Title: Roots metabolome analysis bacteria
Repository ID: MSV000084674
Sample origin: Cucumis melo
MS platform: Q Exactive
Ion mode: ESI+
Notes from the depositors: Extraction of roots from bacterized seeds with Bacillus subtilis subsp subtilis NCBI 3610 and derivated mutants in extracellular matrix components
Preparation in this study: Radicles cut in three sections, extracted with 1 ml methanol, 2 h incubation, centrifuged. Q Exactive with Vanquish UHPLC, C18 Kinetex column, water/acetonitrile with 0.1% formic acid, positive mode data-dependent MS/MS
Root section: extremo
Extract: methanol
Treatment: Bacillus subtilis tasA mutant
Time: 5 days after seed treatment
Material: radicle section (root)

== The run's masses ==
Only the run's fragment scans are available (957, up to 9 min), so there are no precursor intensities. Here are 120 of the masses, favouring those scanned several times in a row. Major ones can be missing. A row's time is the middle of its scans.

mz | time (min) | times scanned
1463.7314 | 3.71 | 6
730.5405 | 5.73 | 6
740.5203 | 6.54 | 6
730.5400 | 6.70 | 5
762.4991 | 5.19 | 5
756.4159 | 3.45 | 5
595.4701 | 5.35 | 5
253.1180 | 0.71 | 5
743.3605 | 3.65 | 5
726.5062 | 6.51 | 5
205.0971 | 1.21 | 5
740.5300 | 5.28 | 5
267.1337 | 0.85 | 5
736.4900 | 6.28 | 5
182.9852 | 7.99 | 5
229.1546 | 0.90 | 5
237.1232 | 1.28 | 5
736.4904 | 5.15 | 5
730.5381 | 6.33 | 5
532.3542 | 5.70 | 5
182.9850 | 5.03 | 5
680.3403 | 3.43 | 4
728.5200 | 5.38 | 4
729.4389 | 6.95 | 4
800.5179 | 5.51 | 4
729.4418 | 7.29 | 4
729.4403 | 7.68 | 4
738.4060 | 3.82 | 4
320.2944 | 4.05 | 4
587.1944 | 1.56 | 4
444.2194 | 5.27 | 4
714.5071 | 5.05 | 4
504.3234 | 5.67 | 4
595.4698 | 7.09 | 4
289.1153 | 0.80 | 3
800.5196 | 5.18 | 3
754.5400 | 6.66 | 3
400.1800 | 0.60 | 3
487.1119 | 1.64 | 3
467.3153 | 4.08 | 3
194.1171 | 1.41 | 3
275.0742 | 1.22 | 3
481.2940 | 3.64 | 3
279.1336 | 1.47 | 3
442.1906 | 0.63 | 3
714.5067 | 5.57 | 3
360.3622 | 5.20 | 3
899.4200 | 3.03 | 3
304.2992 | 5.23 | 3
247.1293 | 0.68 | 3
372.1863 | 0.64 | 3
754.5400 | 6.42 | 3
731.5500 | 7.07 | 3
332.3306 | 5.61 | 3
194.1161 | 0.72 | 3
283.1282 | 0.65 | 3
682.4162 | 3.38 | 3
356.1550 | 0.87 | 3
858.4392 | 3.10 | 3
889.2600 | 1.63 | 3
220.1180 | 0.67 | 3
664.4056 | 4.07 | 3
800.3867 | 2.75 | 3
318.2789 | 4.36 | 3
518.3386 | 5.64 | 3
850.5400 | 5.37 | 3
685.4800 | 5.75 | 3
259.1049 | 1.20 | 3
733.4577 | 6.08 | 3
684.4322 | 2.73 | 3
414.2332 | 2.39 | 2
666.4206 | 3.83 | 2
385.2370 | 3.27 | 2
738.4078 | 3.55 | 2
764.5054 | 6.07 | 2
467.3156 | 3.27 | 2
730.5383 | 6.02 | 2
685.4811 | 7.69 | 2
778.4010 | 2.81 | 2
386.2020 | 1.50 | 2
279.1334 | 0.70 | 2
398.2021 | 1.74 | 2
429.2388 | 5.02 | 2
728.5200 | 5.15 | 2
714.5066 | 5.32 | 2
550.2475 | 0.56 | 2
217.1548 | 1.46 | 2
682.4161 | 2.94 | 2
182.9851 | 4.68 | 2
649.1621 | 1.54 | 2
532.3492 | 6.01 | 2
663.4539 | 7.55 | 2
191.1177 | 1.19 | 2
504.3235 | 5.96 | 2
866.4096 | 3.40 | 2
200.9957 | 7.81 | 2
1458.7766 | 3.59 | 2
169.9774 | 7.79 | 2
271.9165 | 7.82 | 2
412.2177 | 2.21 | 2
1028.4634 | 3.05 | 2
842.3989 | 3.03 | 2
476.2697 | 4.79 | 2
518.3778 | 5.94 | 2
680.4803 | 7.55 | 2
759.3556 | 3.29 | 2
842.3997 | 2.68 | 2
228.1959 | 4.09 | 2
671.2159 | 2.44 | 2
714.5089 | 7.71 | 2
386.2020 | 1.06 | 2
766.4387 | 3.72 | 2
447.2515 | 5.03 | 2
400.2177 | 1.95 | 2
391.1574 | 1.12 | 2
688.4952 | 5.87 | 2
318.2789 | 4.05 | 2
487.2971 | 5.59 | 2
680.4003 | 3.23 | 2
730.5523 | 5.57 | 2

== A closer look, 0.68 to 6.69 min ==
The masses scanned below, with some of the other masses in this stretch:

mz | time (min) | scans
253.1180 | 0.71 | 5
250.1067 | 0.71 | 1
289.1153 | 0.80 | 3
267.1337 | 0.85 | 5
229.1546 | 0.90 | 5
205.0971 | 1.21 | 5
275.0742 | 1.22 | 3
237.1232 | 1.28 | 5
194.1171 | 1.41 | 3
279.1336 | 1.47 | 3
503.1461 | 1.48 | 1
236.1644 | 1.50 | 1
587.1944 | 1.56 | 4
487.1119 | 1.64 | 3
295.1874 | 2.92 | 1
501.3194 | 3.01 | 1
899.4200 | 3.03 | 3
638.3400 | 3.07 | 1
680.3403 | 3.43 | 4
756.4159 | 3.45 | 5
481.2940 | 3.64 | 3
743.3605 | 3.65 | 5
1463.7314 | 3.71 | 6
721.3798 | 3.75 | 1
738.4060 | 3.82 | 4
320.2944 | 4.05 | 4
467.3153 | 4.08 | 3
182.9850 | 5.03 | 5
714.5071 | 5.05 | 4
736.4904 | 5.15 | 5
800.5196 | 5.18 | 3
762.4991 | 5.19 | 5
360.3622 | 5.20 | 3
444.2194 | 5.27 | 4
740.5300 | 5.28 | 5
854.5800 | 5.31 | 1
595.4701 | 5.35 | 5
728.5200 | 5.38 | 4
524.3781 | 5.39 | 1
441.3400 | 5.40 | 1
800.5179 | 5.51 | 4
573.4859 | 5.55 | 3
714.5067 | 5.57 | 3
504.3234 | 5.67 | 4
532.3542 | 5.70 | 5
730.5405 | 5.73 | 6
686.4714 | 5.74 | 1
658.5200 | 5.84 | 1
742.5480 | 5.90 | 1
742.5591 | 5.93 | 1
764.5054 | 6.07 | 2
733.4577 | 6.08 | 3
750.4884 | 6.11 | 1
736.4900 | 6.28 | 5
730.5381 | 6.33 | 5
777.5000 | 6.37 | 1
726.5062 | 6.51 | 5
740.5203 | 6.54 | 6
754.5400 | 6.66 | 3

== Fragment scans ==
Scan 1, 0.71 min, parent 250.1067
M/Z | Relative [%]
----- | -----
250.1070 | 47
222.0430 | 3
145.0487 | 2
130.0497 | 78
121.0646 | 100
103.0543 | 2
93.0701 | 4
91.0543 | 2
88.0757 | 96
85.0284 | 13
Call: Ion formula probably C13H16NO4+. Another ion of the same compound would help confirm this.
Peaks:
85.0284 = C4H5O2+
88.0757 = C4H10NO+
121.0646 = C8H9O+
130.0497 = C5H8NO3+
250.1070 = C13H16NO4+ (precursor)

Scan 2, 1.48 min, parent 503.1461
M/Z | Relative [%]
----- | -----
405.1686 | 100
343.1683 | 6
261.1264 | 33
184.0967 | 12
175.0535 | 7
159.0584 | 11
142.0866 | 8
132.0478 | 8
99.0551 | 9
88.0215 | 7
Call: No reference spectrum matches. Formula: undetermined. Precursor loses H3PO4 to 405.1686. Low-mass fragments fit 142.0866 C7H12NO2+, 99.0551 C4H7N2O+.

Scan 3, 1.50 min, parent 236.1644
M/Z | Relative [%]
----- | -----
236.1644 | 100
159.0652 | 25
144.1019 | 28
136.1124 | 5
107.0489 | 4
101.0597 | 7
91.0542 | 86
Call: Ion C14H22NO2+, likely [M]+ of C14H22NO2; structure open.
Ranked candidates for C14H22NO2 [M]+:
17% C[N+](C)(CCCCC(=O)O)Cc1ccccc1 (in silico)
83% not listed
Peaks:
91.0542 = C7H7+
101.0597 = C5H9O2+
107.0489 = C7H7O+
136.1124 = C9H14N+
144.1019 = C7H14NO2+ (loss of C7H8)
236.1644 = C14H22NO2+ (precursor)

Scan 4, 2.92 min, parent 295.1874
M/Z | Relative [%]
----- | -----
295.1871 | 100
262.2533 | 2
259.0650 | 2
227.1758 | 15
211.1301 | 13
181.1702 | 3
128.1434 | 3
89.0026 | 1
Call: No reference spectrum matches. Formula: undetermined. Low-mass fragments fit 128.1434 C8H18N+.

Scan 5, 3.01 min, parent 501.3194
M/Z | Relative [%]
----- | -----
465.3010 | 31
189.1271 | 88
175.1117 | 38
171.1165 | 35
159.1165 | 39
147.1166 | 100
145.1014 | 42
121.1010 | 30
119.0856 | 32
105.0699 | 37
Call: Ion C30H45O6+, likely [M+H]+ of C30H44O6; structure open.
Peaks:
105.0699 = C8H9+
119.0856 = C9H11+
121.1010 = C9H13+
145.1014 = C11H13+
147.1166 = C11H15+
159.1165 = C12H15+
171.1165 = C13H15+
175.1117 = C12H15O+
189.1271 = C13H17O+
465.3010 = C30H41O4+ (loss of 2 H2O)

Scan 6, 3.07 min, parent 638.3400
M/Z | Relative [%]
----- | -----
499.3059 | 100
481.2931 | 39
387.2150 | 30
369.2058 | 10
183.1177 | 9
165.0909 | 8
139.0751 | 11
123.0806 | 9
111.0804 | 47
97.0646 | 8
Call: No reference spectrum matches. Formula: undetermined. Low-mass fragments fit 123.0806 C8H11O+, 111.0804 C7H11O+, 97.0646 C6H9O+.

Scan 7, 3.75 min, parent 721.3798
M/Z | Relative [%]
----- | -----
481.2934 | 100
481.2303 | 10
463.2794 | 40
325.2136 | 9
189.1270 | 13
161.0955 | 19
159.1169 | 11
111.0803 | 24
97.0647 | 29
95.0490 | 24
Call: [M+H]+ of C38H56O13; probably Cucurbitacin B 2-O-beta-D-glucoside, CC(=O)OC(C)(C)C=CC(=O)C(C)(O)C1C(O)CC2(C)C3CC=C4C(CC(OC5OC(CO)C(O)C(O)C5O)C(=O)C4(C)C)C3(C)C(=O)CC12C or a near isomer. Class: Steroids and steroid derivatives.
Ranked candidates for C38H56O13 [M+H]+:
15% Cucurbitacin B 2-O-beta-D-glucoside, CC(=O)OC(C)(C)C=CC(=O)C(C)(O)C1C(O)CC2(C)C3CC=C4C(CC(OC5OC(CO)C(O)C(O)C5O)C(=O)C4(C)C)C3(C)C(=O)CC12C
85% not listed
Peaks:
95.0490 = C6H7O+
97.0647 = C6H9O+
111.0803 = C7H11O+
159.1169 = C12H15+
161.0955 = C11H13O+
189.1270 = C13H17O+
481.2934 = C30H41O5+

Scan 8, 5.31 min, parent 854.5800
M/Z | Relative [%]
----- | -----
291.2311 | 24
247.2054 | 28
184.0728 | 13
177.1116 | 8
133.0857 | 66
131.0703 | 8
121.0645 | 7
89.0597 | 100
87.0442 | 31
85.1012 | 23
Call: Tentatively CCCCCCCCCc1ccc(OCCOCCOCCOCCOCCOCCOCCOCCOCCOCCOCCOCCOCCOCCO)cc1 (C43H80O15, [M+NH4]+).
Ranked candidates for C43H80O15 [M+NH4]+:
53% CCCCCCCCCc1ccc(OCCOCCOCCOCCOCCOCCOCCOCCOCCOCCOCCOCCOCCOCCO)cc1
5% CCCCCCC(C)(C)c1ccc(OCCOCCOCCOCCOCCOCCOCCOCCOCCOCCOCCOCCOCCOCCO)cc1
42% not listed
Peaks:
85.1012 = C6H13+
87.0442 = C4H7O2+
89.0597 = C4H9O2+
121.0645 = C8H9O+
131.0703 = C6H11O3+
133.0857 = C6H13O3+
177.1116 = C8H17O4+
247.2054 = C17H27O+
291.2311 = C19H31O2+

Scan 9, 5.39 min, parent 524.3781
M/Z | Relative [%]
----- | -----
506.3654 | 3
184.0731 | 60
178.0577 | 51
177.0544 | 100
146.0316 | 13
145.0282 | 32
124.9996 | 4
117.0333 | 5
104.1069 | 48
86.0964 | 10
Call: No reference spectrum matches. Formula: undetermined. Low-mass fragments fit 104.1069 C5H14NO+, 86.0964 C5H12N+. Possible markers: 104.1069 (choline).

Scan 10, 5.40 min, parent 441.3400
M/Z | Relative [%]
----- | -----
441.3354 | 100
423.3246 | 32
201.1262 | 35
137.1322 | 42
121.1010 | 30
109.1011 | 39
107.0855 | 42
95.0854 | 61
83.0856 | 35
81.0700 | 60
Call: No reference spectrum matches. Ranked ion formulas (unconfirmed): C26H49O3S+, score 0.12. Low-mass fragments fit 137.1322 C10H17+, 121.1010 C9H13+, 109.1011 C8H13+, 107.0855 C8H11+, 95.0854 C7H11+, 83.0856 C6H11+, 81.0700 C6H9+.

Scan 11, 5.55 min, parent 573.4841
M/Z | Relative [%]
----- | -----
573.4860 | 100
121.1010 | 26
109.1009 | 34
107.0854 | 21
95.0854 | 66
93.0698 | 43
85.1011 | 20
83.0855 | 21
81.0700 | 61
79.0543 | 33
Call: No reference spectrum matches. Formula: undetermined. Low-mass fragments fit 121.1010 C9H13+, 109.1009 C8H13+, 107.0854 C8H11+, 95.0854 C7H11+, 93.0698 C7H9+, 85.1011 C6H13+, 83.0855 C6H11+, 81.0700 C6H9+, 79.0543 C6H7+.

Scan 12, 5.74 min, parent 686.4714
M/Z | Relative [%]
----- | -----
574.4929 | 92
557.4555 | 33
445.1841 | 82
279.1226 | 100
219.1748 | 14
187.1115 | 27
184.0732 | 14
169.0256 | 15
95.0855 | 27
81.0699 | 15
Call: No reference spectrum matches. Formula: undetermined. Low-mass fragments fit 95.0855 C7H11+, 81.0699 C6H9+.

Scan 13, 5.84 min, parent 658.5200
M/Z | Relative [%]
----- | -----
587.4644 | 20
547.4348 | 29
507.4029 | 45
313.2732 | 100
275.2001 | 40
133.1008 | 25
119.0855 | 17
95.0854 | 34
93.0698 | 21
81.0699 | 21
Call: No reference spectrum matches. Formula: undetermined. Low-mass fragments fit 133.1008 C10H13+, 119.0855 C9H11+, 95.0854 C7H11+, 93.0698 C7H9+, 81.0699 C6H9+.

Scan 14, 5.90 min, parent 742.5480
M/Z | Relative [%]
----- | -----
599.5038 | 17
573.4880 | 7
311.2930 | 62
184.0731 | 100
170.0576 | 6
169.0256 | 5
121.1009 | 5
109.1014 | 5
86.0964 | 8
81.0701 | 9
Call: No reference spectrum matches. Formula: undetermined. Low-mass fragments fit 109.1014 C8H13+, 86.0964 C5H12N+, 81.0701 C6H9+.

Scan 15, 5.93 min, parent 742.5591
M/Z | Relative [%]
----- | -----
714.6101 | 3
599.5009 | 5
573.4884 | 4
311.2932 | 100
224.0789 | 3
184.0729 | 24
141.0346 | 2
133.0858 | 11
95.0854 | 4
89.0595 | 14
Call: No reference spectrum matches. Formula: undetermined. Low-mass fragments fit 133.0858 C6H13O3+, 89.0595 C4H9O2+.

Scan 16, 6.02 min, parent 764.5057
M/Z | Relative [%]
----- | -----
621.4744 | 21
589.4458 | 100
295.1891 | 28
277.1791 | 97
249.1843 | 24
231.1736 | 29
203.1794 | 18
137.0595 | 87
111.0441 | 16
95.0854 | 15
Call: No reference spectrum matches. Formula: undetermined. Low-mass fragments fit 111.0441 C6H7O2+, 95.0854 C7H11+.

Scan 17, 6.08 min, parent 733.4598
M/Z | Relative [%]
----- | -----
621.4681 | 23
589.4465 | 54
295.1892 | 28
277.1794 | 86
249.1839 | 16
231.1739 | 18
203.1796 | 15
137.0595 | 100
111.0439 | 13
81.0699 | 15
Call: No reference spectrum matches. Ranked ion formulas (unconfirmed): C45H66O6P+, score 0.11. Low-mass fragments fit 111.0439 C6H7O2+, 81.0699 C6H9+.

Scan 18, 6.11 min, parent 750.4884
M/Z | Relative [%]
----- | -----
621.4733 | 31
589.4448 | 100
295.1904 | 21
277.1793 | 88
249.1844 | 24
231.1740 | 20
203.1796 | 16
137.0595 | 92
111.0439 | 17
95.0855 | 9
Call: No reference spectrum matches. Formula: undetermined. Low-mass fragments fit 111.0439 C6H7O2+, 95.0855 C7H11+.

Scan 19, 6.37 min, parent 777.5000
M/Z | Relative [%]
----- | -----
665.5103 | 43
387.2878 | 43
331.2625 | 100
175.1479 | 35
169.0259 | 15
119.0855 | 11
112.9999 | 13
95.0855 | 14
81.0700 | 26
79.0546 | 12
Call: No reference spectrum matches. Formula: undetermined. Low-mass fragments fit 119.0855 C9H11+, 95.0855 C7H11+, 81.0700 C6H9+, 79.0546 C6H7+.

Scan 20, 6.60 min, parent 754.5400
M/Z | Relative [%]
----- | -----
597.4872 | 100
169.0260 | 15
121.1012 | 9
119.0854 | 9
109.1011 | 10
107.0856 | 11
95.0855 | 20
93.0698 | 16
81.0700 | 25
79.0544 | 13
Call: Probably PA 39:5, C42H73O8P, as [M+NH4]+.
Peaks:
79.0544 = C6H7+
81.0700 = C6H9+
93.0698 = C7H9+
95.0855 = C7H11+
107.0856 = C8H11+
109.1011 = C8H13+
119.0854 = C9H11+
121.1012 = C9H13+
169.0260 = C4H10O5P+

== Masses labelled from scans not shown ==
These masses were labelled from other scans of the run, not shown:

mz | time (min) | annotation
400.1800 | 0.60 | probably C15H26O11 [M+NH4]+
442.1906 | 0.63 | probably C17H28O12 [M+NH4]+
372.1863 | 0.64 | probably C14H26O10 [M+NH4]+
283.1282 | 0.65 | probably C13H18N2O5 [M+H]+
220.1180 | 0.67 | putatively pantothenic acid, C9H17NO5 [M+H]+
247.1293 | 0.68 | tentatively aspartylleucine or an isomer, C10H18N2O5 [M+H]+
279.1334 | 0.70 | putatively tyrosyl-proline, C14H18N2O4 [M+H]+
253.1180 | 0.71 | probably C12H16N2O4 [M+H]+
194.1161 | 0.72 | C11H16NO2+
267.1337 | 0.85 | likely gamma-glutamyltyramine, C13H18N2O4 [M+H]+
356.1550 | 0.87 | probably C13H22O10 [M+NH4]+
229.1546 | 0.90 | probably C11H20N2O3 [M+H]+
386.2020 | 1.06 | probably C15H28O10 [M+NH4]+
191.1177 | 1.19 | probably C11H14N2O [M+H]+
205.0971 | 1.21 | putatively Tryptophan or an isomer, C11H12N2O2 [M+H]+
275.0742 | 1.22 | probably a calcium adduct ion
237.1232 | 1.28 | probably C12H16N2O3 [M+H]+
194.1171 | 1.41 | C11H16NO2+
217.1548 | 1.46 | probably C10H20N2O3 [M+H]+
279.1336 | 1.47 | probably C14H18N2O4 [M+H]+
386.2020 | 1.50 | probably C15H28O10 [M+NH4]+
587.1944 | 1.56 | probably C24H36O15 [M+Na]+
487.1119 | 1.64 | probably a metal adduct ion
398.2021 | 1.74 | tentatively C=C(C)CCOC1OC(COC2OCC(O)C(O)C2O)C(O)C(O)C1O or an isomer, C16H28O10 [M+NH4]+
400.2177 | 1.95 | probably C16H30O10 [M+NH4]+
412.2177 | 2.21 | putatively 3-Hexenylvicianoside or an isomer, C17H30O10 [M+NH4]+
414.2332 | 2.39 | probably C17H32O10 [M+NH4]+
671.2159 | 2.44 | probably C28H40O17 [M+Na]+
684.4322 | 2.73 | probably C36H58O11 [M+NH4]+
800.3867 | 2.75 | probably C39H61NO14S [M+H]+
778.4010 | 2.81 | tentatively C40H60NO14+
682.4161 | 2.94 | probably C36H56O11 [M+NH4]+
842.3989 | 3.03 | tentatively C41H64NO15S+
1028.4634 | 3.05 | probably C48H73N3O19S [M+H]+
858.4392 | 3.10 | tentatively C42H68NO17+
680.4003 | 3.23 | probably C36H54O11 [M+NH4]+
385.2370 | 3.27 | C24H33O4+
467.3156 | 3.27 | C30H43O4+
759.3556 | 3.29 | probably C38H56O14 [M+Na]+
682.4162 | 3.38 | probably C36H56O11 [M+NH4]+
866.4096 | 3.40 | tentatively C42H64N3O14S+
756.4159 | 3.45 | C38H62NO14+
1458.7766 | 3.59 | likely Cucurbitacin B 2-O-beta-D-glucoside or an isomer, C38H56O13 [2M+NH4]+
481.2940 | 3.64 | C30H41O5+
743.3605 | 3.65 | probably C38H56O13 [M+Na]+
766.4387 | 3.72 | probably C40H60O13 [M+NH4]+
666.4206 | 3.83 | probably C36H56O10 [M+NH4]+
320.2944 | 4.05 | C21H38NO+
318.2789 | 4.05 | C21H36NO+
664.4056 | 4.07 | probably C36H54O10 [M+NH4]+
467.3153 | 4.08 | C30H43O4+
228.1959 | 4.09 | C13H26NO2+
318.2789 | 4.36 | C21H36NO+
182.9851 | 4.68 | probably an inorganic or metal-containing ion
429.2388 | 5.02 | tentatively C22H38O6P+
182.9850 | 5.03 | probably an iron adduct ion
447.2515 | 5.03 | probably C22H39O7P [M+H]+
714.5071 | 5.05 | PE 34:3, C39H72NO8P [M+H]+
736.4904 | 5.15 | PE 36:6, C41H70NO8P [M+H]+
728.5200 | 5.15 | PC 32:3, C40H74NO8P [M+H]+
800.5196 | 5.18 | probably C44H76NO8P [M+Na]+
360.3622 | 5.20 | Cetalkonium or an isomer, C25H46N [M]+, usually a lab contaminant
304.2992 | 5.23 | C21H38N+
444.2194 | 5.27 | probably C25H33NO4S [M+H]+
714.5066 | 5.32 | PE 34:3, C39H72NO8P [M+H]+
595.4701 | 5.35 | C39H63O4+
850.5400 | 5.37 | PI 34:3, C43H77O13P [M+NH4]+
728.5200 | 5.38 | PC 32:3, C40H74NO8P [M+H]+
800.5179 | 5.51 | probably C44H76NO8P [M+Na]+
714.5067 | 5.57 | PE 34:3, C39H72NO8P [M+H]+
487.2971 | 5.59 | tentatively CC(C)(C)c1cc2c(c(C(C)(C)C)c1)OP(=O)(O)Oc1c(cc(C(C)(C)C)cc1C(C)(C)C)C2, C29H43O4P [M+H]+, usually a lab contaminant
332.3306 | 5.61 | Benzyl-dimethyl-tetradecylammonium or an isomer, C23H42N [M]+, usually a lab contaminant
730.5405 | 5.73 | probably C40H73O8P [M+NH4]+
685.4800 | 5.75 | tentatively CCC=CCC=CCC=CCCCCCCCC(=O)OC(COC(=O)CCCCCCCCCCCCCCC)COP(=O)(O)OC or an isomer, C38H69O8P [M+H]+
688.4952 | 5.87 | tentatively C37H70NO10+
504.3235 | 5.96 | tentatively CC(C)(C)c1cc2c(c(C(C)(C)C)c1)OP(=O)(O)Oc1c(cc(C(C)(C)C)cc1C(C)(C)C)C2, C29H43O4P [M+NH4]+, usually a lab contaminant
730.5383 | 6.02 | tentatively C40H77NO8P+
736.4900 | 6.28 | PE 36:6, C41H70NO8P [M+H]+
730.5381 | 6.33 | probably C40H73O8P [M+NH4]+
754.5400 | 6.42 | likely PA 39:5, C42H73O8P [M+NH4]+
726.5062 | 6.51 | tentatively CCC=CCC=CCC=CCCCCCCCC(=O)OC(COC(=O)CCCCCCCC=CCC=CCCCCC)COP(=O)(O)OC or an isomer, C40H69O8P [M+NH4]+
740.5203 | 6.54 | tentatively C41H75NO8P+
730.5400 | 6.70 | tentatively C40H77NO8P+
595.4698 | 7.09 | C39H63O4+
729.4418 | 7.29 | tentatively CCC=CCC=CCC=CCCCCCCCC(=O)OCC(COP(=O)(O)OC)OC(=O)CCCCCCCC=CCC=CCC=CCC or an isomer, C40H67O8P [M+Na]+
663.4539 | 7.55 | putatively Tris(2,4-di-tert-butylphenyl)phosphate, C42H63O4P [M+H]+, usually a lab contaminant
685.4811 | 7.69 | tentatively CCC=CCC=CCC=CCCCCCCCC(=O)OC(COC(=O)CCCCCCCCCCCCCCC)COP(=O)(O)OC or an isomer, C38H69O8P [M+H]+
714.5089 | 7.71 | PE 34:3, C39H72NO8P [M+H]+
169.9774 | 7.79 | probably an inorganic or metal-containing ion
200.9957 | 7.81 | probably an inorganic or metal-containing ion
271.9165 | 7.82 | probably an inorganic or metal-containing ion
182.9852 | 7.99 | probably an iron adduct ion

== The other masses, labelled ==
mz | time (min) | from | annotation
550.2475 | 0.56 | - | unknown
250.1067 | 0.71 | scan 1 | tentatively C13H16NO4+
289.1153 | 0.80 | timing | probably [M+Na]+ of the molecule that gives 267.1337 (likely gamma-glutamyltyramine)
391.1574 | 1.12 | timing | probably [M+Na]+ of the molecule that gives 386.2020 (C15H28O10)
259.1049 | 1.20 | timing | probably [M+Na]+ of the molecule that gives 237.1232 (C12H16N2O3)
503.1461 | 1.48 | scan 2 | unknown
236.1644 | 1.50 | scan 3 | probably C14H22NO2 [M]+
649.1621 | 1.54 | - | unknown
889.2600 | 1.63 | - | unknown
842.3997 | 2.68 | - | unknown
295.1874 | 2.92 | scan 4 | unknown
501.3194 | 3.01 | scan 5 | probably C30H44O6 [M+H]+
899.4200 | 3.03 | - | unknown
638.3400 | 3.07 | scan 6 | unknown
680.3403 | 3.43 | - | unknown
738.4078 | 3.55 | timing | probably [M+NH4]+ of the molecule that gives 1458.7766 (likely Cucurbitacin B 2-O-beta-D-glucoside or an isomer)
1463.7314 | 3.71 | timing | probably [2M+Na]+ of the molecule that gives 721.3798 (likely Cucurbitacin B 2-O-beta-D-glucoside or an isomer)
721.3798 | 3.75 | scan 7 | likely Cucurbitacin B 2-O-beta-D-glucoside or an isomer, C38H56O13 [M+H]+
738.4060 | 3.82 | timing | probably [M+NH4]+ of the molecule that gives 721.3798 (likely Cucurbitacin B 2-O-beta-D-glucoside or an isomer)
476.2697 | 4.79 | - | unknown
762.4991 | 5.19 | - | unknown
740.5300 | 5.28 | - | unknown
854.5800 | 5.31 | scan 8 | tentatively CCCCCCCCCc1ccc(OCCOCCOCCOCCOCCOCCOCCOCCOCCOCCOCCOCCOCCOCCO)cc1, C43H80O15 [M+NH4]+, usually a lab contaminant
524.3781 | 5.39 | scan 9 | unknown
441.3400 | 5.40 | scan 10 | unknown
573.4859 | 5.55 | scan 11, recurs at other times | unknown (perhaps background, or a peak's tail)
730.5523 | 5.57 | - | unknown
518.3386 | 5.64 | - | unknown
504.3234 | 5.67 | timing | probably [M+NH4]+ of the molecule that gives 487.2971 (C29H43O4P), usually a lab contaminant
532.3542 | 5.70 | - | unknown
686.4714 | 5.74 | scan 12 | unknown
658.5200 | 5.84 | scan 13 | unknown
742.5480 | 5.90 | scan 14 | unknown
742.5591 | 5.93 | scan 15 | unknown
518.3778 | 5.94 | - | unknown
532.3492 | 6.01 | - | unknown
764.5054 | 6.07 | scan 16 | unknown
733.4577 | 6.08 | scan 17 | unknown
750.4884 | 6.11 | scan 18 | unknown
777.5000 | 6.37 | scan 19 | unknown
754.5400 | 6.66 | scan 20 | likely PA 39:5, C42H73O8P [M+NH4]+
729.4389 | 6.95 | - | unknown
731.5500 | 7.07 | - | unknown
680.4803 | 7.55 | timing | probably [M+NH4]+ of the molecule that gives 663.4539 (putatively Tris(2,4-di-tert-butylphenyl)phosphate), usually a lab contaminant
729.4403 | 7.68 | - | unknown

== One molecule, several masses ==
- At 0.85 min, 2 masses probably come from one molecule, likely gamma-glutamyltyramine (C13H18N2O4): 267.1337 [M+H]+ and 289.1153 [M+Na]+.
- At 1.06 min, 2 masses probably come from one molecule, C15H28O10: 386.2020 [M+NH4]+ and 391.1574 [M+Na]+.
- At 1.28 min, 2 masses probably come from one molecule, C12H16N2O3: 237.1232 [M+H]+ and 259.1049 [M+Na]+.
- At 3.59 min, 2 masses probably come from one molecule, likely Cucurbitacin B 2-O-beta-D-glucoside or an isomer (C38H56O13): 1458.7766 [2M+NH4]+ and 738.4078 [M+NH4]+.
- At 3.75 min, 3 masses probably come from one molecule, likely Cucurbitacin B 2-O-beta-D-glucoside or an isomer (C38H56O13): 721.3798 [M+H]+, 738.4060 [M+NH4]+ and 1463.7314 [2M+Na]+.
- At 5.59 min, 2 masses probably come from one molecule, tentatively CC(C)(C)c1cc2c(c(C(C)(C)C)c1)OP(=O)(O)Oc1c(cc(C(C)(C)C)cc1C(C)(C)C)C2 (C29H43O4P), usually a lab contaminant: 487.2971 [M+H]+ and 504.3234 [M+NH4]+.
- At 7.55 min, 2 masses probably come from one molecule, putatively Tris(2,4-di-tert-butylphenyl)phosphate (C42H63O4P), usually a lab contaminant: 663.4539 [M+H]+ and 680.4803 [M+NH4]+.